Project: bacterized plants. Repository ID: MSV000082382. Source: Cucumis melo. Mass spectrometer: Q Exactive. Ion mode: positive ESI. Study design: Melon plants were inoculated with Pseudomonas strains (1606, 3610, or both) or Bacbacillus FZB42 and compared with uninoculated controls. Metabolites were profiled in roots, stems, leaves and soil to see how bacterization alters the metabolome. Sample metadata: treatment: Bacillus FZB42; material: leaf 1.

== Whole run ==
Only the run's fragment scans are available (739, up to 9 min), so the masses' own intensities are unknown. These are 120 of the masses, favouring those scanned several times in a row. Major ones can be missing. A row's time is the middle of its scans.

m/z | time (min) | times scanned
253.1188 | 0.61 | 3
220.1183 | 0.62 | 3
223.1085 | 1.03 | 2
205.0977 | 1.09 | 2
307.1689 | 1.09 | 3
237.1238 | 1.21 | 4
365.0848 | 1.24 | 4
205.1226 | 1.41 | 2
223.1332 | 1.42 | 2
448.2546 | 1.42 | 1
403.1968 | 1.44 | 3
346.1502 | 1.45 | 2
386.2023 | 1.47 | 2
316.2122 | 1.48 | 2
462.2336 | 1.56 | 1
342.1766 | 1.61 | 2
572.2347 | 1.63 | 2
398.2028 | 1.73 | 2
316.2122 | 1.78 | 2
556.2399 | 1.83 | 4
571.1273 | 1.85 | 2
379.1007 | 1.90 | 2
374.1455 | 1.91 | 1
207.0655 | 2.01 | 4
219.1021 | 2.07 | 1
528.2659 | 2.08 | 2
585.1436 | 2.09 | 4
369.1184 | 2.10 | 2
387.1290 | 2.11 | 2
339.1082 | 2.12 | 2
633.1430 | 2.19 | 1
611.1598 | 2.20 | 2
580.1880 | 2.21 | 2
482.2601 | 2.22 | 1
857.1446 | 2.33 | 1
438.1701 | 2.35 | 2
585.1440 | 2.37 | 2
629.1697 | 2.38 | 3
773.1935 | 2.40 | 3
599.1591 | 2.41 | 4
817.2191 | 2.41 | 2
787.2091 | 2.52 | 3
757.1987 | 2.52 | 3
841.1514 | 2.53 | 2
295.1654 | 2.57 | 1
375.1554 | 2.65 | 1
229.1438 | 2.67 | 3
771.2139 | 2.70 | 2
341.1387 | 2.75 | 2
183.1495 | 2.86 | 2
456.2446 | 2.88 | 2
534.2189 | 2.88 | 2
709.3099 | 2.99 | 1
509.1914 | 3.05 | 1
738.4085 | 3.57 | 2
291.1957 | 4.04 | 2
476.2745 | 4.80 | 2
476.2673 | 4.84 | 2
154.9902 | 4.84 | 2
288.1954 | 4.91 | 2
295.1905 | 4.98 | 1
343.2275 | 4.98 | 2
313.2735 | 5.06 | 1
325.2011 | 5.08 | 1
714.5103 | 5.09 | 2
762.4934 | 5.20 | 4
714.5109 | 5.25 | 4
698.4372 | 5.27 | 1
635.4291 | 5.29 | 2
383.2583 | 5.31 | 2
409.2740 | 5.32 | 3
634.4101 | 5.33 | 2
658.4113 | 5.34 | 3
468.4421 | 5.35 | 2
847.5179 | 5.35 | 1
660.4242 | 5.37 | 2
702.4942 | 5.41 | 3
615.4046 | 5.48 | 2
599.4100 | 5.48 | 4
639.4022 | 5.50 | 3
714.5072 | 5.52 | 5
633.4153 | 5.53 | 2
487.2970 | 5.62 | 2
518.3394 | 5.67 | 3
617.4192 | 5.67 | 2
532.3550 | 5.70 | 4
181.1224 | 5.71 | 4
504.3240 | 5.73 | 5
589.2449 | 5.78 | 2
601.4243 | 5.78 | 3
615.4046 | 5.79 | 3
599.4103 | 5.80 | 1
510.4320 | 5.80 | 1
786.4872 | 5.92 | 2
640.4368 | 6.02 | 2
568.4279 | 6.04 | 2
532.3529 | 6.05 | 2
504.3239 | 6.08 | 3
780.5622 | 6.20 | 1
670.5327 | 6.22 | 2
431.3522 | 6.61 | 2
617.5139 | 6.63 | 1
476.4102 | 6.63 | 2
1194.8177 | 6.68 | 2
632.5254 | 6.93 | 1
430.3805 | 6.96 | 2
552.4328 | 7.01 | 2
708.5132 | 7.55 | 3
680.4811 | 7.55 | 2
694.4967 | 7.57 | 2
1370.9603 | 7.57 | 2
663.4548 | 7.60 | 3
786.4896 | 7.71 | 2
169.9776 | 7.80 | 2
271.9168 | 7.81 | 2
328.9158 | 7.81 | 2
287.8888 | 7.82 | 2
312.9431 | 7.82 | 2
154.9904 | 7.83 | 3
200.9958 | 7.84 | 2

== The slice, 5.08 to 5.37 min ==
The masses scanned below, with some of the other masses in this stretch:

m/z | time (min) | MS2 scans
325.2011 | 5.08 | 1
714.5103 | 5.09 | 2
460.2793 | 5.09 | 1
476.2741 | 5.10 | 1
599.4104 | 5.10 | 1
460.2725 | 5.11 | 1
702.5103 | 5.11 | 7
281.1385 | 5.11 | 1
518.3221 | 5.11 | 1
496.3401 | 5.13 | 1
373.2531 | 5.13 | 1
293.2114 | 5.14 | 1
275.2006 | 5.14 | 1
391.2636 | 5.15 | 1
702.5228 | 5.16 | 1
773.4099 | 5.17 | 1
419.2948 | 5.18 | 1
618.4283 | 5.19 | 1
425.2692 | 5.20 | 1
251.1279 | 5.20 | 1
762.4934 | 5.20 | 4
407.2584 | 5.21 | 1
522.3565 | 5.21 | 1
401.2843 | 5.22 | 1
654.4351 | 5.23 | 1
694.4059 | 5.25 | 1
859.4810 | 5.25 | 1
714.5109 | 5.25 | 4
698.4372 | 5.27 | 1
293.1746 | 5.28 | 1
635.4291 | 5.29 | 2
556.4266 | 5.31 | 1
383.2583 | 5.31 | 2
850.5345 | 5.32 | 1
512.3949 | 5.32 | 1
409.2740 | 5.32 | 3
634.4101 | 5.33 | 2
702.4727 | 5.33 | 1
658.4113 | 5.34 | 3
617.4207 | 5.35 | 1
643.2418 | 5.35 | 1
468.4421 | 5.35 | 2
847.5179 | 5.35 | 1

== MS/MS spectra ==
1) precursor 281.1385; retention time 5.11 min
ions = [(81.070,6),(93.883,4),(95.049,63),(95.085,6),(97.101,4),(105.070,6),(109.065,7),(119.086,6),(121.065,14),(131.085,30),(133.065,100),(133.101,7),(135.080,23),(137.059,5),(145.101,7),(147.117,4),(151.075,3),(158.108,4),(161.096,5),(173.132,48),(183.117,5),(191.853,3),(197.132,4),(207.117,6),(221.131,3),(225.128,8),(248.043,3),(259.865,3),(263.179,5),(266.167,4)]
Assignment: Ion C15H21O5+, likely [M+H]+ of C15H20O5; structure open. Confidence 0.82.
Structure candidates for C15H20O5 [M+H]+, most likely first:
  CC(C)C1C2OC(=O)C1C1CCC3(C)C(=O)OC13C2O 7%
  Phaseic acid, CC(C=CC1(O)C2(C)COC1(C)CC(=O)C2)=CC(=O)O 6%
  other 87%
Peak formulas, by exact mass:
  183.117: C14H15+
  173.132: C13H17+
  161.096: C11H13O+
  145.101: C11H13+
  137.059: C8H9O2+
  135.080: C9H11O+
  133.101: C10H13+
  133.065: C9H9O+
  131.085: C10H11+
  121.065: C8H9O+
  119.086: C9H11+
  109.065: C7H9O+
  105.070: C8H9+
  95.085: C7H11+
  95.049: C6H7O+
  81.070: C6H9+

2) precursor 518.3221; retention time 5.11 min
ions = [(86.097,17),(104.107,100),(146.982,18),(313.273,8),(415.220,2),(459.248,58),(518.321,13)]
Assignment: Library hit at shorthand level: LPC 16:0 | C24H50NO7P | [M+Na]+.
Peak formulas, by exact mass:
  518.321: C24H50NNaO7P+ (precursor)
  459.248: C21H41NaO7P+
  146.982: C2H5NaO4P+
  104.107: C5H14NO+
  86.097: C5H12N+

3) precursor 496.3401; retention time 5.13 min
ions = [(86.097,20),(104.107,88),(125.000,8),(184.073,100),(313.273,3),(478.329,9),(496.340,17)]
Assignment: Elutes with scan 2, and the two masses fit one molecule, C24H50NO7P, as [M+Na]+ there and [M+H]+ here. [M+H]+ of LPC 16:0, C24H50NO7P (rule-based lipid annotation).
Peak formulas, by exact mass:
  496.340: C24H51NO7P+ (precursor)
  478.329: C24H49NO6P+
  184.073: C5H15NO4P+
  125.000: C2H6O4P+
  104.107: C5H14NO+
  86.097: C5H12N+

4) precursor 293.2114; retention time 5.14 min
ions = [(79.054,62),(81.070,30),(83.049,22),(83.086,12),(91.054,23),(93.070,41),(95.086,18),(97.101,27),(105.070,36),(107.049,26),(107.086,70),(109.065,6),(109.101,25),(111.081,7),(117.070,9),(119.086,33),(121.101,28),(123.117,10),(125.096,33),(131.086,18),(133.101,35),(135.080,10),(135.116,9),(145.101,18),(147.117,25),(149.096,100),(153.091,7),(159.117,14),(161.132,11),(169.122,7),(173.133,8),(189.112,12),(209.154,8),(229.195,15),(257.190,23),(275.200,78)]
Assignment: Tentatively the lipid FA 18:4;O (C18H28O3, [M+H]+). Confidence 0.54.
Peak formulas, by exact mass:
  275.200: C18H27O2+
  257.190: C18H25O+
  229.195: C17H25+
  209.154: C13H21O2+
  173.133: C13H17+
  169.122: C10H17O2+
  161.132: C12H17+
  159.117: C12H15+
  153.091: C9H13O2+
  149.096: C10H13O+
  147.117: C11H15+
  145.101: C11H13+
  135.116: C10H15+
  135.080: C9H11O+
  133.101: C10H13+
  131.086: C10H11+
  125.096: C8H13O+
  123.117: C9H15+
  121.101: C9H13+
  119.086: C9H11+
  117.070: C9H9+
  111.081: C7H11O+
  109.101: C8H13+
  109.065: C7H9O+
  107.086: C8H11+
  107.049: C7H7O+
  105.070: C8H9+
  97.101: C7H13+
  95.086: C7H11+
  93.070: C7H9+
  91.054: C7H7+
  83.086: C6H11+
  83.049: C5H7O+
  81.070: C6H9+
  79.054: C6H7+

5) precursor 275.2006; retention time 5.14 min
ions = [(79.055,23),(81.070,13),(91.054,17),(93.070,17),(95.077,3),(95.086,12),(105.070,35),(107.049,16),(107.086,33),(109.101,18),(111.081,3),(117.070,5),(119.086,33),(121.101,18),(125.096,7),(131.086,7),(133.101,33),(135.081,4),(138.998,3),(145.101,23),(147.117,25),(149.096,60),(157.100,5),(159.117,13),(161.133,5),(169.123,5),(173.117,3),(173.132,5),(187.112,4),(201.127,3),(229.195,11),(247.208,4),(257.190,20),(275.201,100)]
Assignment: Appears at about the same time as scan 4, and the two masses fit one molecule, C18H28O3, as [M+H]+ there and [M+H-H2O]+ here. That would make the ion C18H27O2+.
Peak formulas, by exact mass:
  275.201: C18H27O2+ (precursor)
  257.190: C18H25O+
  229.195: C17H25+
  201.127: C14H17O+
  187.112: C13H15O+
  173.132: C13H17+
  169.123: C10H17O2+
  161.133: C12H17+
  159.117: C12H15+
  157.100: C12H13+
  149.096: C10H13O+
  147.117: C11H15+
  145.101: C11H13+
  135.081: C9H11O+
  133.101: C10H13+
  131.086: C10H11+
  125.096: C8H13O+
  121.101: C9H13+
  119.086: C9H11+
  117.070: C9H9+
  111.081: C7H11O+
  109.101: C8H13+
  107.086: C8H11+
  107.049: C7H7O+
  105.070: C8H9+
  95.086: C7H11+
  93.070: C7H9+
  91.054: C7H7+
  81.070: C6H9+
  79.055: C6H7+

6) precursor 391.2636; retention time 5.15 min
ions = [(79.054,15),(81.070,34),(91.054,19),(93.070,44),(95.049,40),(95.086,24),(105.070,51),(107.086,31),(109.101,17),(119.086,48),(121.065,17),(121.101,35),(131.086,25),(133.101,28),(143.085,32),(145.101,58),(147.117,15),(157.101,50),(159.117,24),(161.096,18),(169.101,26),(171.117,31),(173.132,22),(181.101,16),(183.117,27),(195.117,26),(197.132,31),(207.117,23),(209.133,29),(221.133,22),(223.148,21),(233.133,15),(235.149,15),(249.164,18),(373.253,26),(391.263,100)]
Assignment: Best ion formula, uncertain: C27H35O2+. Confidence 0.81.
Peak formulas, by exact mass:
  391.263: C27H35O2+ (precursor)
  373.253: C27H33O+
  249.164: C19H21+
  235.149: C18H19+
  233.133: C18H17+
  223.148: C17H19+
  221.133: C17H17+
  209.133: C16H17+
  207.117: C16H15+
  197.132: C15H17+
  195.117: C15H15+
  183.117: C14H15+
  181.101: C14H13+
  173.132: C13H17+
  171.117: C13H15+
  169.101: C13H13+
  161.096: C11H13O+
  159.117: C12H15+
  157.101: C12H13+
  147.117: C11H15+
  145.101: C11H13+
  143.085: C11H11+
  133.101: C10H13+
  131.086: C10H11+
  121.101: C9H13+
  121.065: C8H9O+
  119.086: C9H11+
  109.101: C8H13+
  107.086: C8H11+
  105.070: C8H9+
  95.086: C7H11+
  95.049: C6H7O+
  93.070: C7H9+
  91.054: C7H7+
  81.070: C6H9+
  79.054: C6H7+

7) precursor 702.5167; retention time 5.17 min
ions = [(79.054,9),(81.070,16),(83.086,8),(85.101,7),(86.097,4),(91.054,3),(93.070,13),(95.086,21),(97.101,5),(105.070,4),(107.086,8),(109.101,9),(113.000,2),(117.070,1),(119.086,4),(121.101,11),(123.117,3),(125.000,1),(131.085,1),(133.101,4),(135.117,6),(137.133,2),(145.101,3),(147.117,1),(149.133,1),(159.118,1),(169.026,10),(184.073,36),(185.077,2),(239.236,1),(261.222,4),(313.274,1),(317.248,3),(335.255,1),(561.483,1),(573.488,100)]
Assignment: Low-mass fragments fit 135.117 C10H15+, 121.101 C9H13+, 109.101 C8H13+, 107.086 C8H11+, 97.101 C7H13+, 95.086 C7H11+, 93.070 C7H9+, 85.101 C6H13+, 83.086 C6H11+, 81.070 C6H9+, 79.054 C6H7+.

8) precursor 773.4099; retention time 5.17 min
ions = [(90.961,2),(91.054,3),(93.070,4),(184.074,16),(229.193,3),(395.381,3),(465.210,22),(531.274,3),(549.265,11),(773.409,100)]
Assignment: Low-mass fragments fit 93.070 C7H9+, 91.054 C7H7+.

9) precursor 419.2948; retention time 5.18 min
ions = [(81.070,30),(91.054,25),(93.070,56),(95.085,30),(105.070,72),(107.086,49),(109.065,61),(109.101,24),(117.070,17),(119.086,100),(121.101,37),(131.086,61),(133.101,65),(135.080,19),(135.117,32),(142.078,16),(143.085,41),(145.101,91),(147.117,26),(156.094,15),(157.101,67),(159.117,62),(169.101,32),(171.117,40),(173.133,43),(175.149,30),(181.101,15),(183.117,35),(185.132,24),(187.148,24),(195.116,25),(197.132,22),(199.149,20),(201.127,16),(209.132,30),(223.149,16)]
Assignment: Best ion formula, uncertain: C29H39O2+. Confidence 0.64.
Peak formulas, by exact mass:
  223.149: C17H19+
  209.132: C16H17+
  201.127: C14H17O+
  199.149: C15H19+
  197.132: C15H17+
  195.116: C15H15+
  187.148: C14H19+
  185.132: C14H17+
  183.117: C14H15+
  181.101: C14H13+
  175.149: C13H19+
  173.133: C13H17+
  171.117: C13H15+
  169.101: C13H13+
  159.117: C12H15+
  157.101: C12H13+
  156.094: C12H12+•
  147.117: C11H15+
  145.101: C11H13+
  143.085: C11H11+
  142.078: C11H10+•
  135.117: C10H15+
  135.080: C9H11O+
  133.101: C10H13+
  131.086: C10H11+
  121.101: C9H13+
  119.086: C9H11+
  117.070: C9H9+
  109.101: C8H13+
  109.065: C7H9O+
  107.086: C8H11+
  105.070: C8H9+
  95.085: C7H11+
  93.070: C7H9+
  91.054: C7H7+
  81.070: C6H9+

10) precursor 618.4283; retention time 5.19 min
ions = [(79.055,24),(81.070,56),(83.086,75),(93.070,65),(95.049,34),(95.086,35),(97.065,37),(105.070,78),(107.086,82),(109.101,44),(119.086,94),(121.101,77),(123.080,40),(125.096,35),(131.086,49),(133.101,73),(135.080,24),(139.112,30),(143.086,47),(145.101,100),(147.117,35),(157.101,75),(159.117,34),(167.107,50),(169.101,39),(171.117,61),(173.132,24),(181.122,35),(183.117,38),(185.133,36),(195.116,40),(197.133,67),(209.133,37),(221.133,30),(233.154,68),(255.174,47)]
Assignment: Low-mass fragments fit 173.132 C13H17+, 171.117 C13H15+, 159.117 C12H15+, 157.101 C12H13+, 147.117 C11H15+, 145.101 C11H13+, 143.086 C11H11+, 139.112 C9H15O+, 135.080 C9H11O+, 133.101 C10H13+, 131.086 C10H11+, 125.096 C8H13O+, 123.080 C8H11O+, 121.101 C9H13+, 119.086 C9H11+, 109.101 C8H13+, 107.086 C8H11+, 105.070 C8H9+, 97.065 C6H9O+, 95.086 C7H11+, 95.049 C6H7O+, 93.070 C7H9+, 83.086 C6H11+, 81.070 C6H9+, 79.055 C6H7+. Ranked ion formulas (unconfirmed): C36H61NO5P+, score 0.18.

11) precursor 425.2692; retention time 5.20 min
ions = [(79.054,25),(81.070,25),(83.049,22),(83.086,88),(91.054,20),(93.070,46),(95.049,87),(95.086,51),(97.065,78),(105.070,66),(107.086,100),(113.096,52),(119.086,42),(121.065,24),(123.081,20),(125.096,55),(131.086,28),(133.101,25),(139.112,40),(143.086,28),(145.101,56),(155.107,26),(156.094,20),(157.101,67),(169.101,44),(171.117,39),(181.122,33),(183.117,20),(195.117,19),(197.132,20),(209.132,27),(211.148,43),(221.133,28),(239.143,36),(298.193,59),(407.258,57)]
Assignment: Composition C27H37O4+; not identified further. Confidence 0.94.
Peak formulas, by exact mass:
  407.258: C27H35O3+
  298.193: C20H26O2+•
  239.143: C17H19O+
  221.133: C17H17+
  211.148: C16H19+
  209.132: C16H17+
  197.132: C15H17+
  195.117: C15H15+
  183.117: C14H15+
  181.122: C11H17O2+
  171.117: C13H15+
  169.101: C13H13+
  157.101: C12H13+
  156.094: C12H12+•
  155.107: C9H15O2+
  145.101: C11H13+
  143.086: C11H11+
  139.112: C9H15O+
  133.101: C10H13+
  131.086: C10H11+
  125.096: C8H13O+
  123.081: C8H11O+
  121.065: C8H9O+
  119.086: C9H11+
  113.096: C7H13O+
  107.086: C8H11+
  105.070: C8H9+
  97.065: C6H9O+
  95.086: C7H11+
  95.049: C6H7O+
  93.070: C7H9+
  91.054: C7H7+
  83.086: C6H11+
  83.049: C5H7O+
  81.070: C6H9+
  79.054: C6H7+

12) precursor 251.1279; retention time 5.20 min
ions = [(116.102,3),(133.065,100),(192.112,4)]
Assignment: Composition C14H19O4+; not identified further. Confidence 0.90.
Peak formulas, by exact mass:
  133.065: C9H9O+

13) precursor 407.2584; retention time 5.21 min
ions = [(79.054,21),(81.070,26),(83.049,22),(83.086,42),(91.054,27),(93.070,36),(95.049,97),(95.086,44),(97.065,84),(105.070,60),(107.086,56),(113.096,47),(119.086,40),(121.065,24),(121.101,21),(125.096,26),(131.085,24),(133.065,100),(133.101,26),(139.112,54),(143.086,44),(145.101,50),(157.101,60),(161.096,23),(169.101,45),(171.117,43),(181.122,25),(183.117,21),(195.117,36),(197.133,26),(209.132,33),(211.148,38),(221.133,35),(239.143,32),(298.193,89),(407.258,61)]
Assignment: Best ion formula, uncertain: C27H35O3+. Confidence 0.81.
Peak formulas, by exact mass:
  407.258: C27H35O3+ (precursor)
  298.193: C20H26O2+•
  239.143: C17H19O+
  221.133: C17H17+
  211.148: C16H19+
  209.132: C16H17+
  197.133: C15H17+
  195.117: C15H15+
  183.117: C14H15+
  181.122: C11H17O2+
  171.117: C13H15+
  169.101: C13H13+
  161.096: C11H13O+
  157.101: C12H13+
  145.101: C11H13+
  143.086: C11H11+
  139.112: C9H15O+
  133.101: C10H13+
  133.065: C9H9O+
  131.085: C10H11+
  125.096: C8H13O+
  121.101: C9H13+
  121.065: C8H9O+
  119.086: C9H11+
  113.096: C7H13O+
  107.086: C8H11+
  105.070: C8H9+
  97.065: C6H9O+
  95.086: C7H11+
  95.049: C6H7O+
  93.070: C7H9+
  91.054: C7H7+
  83.086: C6H11+
  83.049: C5H7O+
  81.070: C6H9+
  79.054: C6H7+

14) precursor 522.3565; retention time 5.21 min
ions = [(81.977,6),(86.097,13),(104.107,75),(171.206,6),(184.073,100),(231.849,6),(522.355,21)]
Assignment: Fragments are those of a lysophosphatidylcholine. Mass fits LPC 18:1, C26H52NO7P, as [M+H]+. The chain is known only by its carbons and double bonds.
Peak formulas, by exact mass:
  522.355: C26H53NO7P+ (precursor)
  184.073: C5H15NO4P+
  104.107: C5H14NO+
  86.097: C5H12N+

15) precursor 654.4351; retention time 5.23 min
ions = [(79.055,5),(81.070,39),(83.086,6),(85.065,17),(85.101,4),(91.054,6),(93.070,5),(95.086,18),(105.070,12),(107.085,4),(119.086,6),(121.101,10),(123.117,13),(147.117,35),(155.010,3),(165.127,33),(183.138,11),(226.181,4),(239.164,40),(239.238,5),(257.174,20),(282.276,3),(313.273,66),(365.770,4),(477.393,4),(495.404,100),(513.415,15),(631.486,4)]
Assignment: Best ion formula, uncertain: C32H65NO10P+. This ion alone may not settle the call. Confidence 0.58.
Peak formulas, by exact mass:
  513.415: C30H57O6+
  495.404: C30H55O5+
  257.174: C14H25O4+
  239.238: C16H31O+
  239.164: C14H23O3+
  226.181: C13H24NO2+
  183.138: C11H19O2+
  165.127: C11H17O+
  147.117: C11H15+
  123.117: C9H15+
  121.101: C9H13+
  119.086: C9H11+
  107.085: C8H11+
  105.070: C8H9+
  95.086: C7H11+
  93.070: C7H9+
  91.054: C7H7+
  85.101: C6H13+
  85.065: C5H9O+
  83.086: C6H11+
  81.070: C6H9+
  79.055: C6H7+

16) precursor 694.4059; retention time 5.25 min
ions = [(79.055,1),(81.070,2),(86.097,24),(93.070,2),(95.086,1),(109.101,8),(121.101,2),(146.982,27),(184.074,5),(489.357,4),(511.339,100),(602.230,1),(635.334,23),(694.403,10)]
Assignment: Composition C35H62NNaO9P+; not identified further. Confidence 0.93. Class: Glycerophospholipids. This ion alone may not settle the call.
Peak formulas, by exact mass:
  694.403: C35H62NNaO9P+ (precursor)
  635.334: C32H53NaO9P+
  146.982: C2H5NaO4P+
  109.101: C8H13+
  86.097: C5H12N+

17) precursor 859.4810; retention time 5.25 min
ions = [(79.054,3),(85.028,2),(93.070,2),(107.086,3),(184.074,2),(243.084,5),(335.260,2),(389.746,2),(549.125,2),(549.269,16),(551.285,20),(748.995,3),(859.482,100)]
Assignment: Low-mass fragments fit 107.086 C8H11+, 93.070 C7H9+, 85.028 C4H5O2+, 79.054 C6H7+.

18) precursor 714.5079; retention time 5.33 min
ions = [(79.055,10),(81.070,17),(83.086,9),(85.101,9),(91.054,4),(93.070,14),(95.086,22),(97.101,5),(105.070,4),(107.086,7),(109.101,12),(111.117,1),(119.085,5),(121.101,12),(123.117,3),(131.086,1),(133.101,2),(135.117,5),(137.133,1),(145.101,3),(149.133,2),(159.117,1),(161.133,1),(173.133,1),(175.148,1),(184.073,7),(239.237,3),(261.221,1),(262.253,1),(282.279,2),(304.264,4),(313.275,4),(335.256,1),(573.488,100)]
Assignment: Composition C39H73NO8P+; not identified further. Confidence 1.00.
Peak formulas, by exact mass:
  573.488: C37H65O4+
  304.264: C20H34NO+
  184.073: C5H15NO4P+
  135.117: C10H15+
  121.101: C9H13+
  119.085: C9H11+
  109.101: C8H13+
  107.086: C8H11+
  105.070: C8H9+
  97.101: C7H13+
  95.086: C7H11+
  93.070: C7H9+
  91.054: C7H7+
  85.101: C6H13+
  83.086: C6H11+
  81.070: C6H9+
  79.055: C6H7+

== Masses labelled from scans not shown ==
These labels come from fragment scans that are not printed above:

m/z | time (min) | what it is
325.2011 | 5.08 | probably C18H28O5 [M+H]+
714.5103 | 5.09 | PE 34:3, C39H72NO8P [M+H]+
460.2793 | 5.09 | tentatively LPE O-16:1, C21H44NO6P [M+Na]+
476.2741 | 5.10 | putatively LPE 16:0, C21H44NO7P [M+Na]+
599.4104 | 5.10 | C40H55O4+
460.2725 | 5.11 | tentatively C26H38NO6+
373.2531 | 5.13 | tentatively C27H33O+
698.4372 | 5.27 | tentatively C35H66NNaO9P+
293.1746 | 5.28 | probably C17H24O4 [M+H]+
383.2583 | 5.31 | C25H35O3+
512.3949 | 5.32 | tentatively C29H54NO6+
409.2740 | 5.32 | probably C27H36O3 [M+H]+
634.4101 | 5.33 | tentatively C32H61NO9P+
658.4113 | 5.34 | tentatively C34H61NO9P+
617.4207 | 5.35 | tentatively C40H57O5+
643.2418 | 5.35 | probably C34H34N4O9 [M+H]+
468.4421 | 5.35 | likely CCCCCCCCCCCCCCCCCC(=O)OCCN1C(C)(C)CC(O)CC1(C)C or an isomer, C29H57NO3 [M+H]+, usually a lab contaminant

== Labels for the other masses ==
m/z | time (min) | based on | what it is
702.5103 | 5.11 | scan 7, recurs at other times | unknown (perhaps background, or a peak's tail)
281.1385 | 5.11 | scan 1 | probably C15H20O5 [M+H]+
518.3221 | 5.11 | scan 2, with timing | probably [M+Na]+ of the molecule that gives 496.3401 (LPC 16:0)
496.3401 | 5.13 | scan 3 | LPC 16:0, C24H50NO7P [M+H]+
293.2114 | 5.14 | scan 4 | tentatively FA 18:4;O, C18H28O3 [M+H]+
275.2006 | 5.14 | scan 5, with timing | probably [M+H-H2O]+ of the molecule that gives 293.2114 (tentatively FA 18:4;O)
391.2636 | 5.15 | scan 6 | tentatively C27H35O2+
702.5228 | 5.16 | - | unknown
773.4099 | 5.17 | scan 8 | unknown
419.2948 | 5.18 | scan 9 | tentatively C29H39O2+
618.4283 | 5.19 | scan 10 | unknown
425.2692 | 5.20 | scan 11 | C27H37O4+
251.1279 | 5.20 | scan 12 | C14H19O4+
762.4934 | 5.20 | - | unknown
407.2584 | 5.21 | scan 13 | tentatively C27H35O3+
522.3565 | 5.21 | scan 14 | LPC 18:1, C26H52NO7P [M+H]+
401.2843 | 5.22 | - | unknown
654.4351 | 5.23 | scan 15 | tentatively C32H65NO10P+
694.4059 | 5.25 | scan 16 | probably C35H62NNaO9P+
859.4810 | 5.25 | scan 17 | unknown
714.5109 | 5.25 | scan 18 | C39H73NO8P+
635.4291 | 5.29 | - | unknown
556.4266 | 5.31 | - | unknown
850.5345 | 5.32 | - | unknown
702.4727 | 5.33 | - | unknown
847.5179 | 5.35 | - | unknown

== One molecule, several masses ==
- At 5.13 min, 2 masses probably come from one molecule, LPC 16:0 (C24H50NO7P): 496.3401 [M+H]+ and 518.3221 [M+Na]+.
- At 5.14 min, 2 masses probably come from one molecule, tentatively FA 18:4;O (C18H28O3): 293.2114 [M+H]+ and 275.2006 [M+H-H2O]+.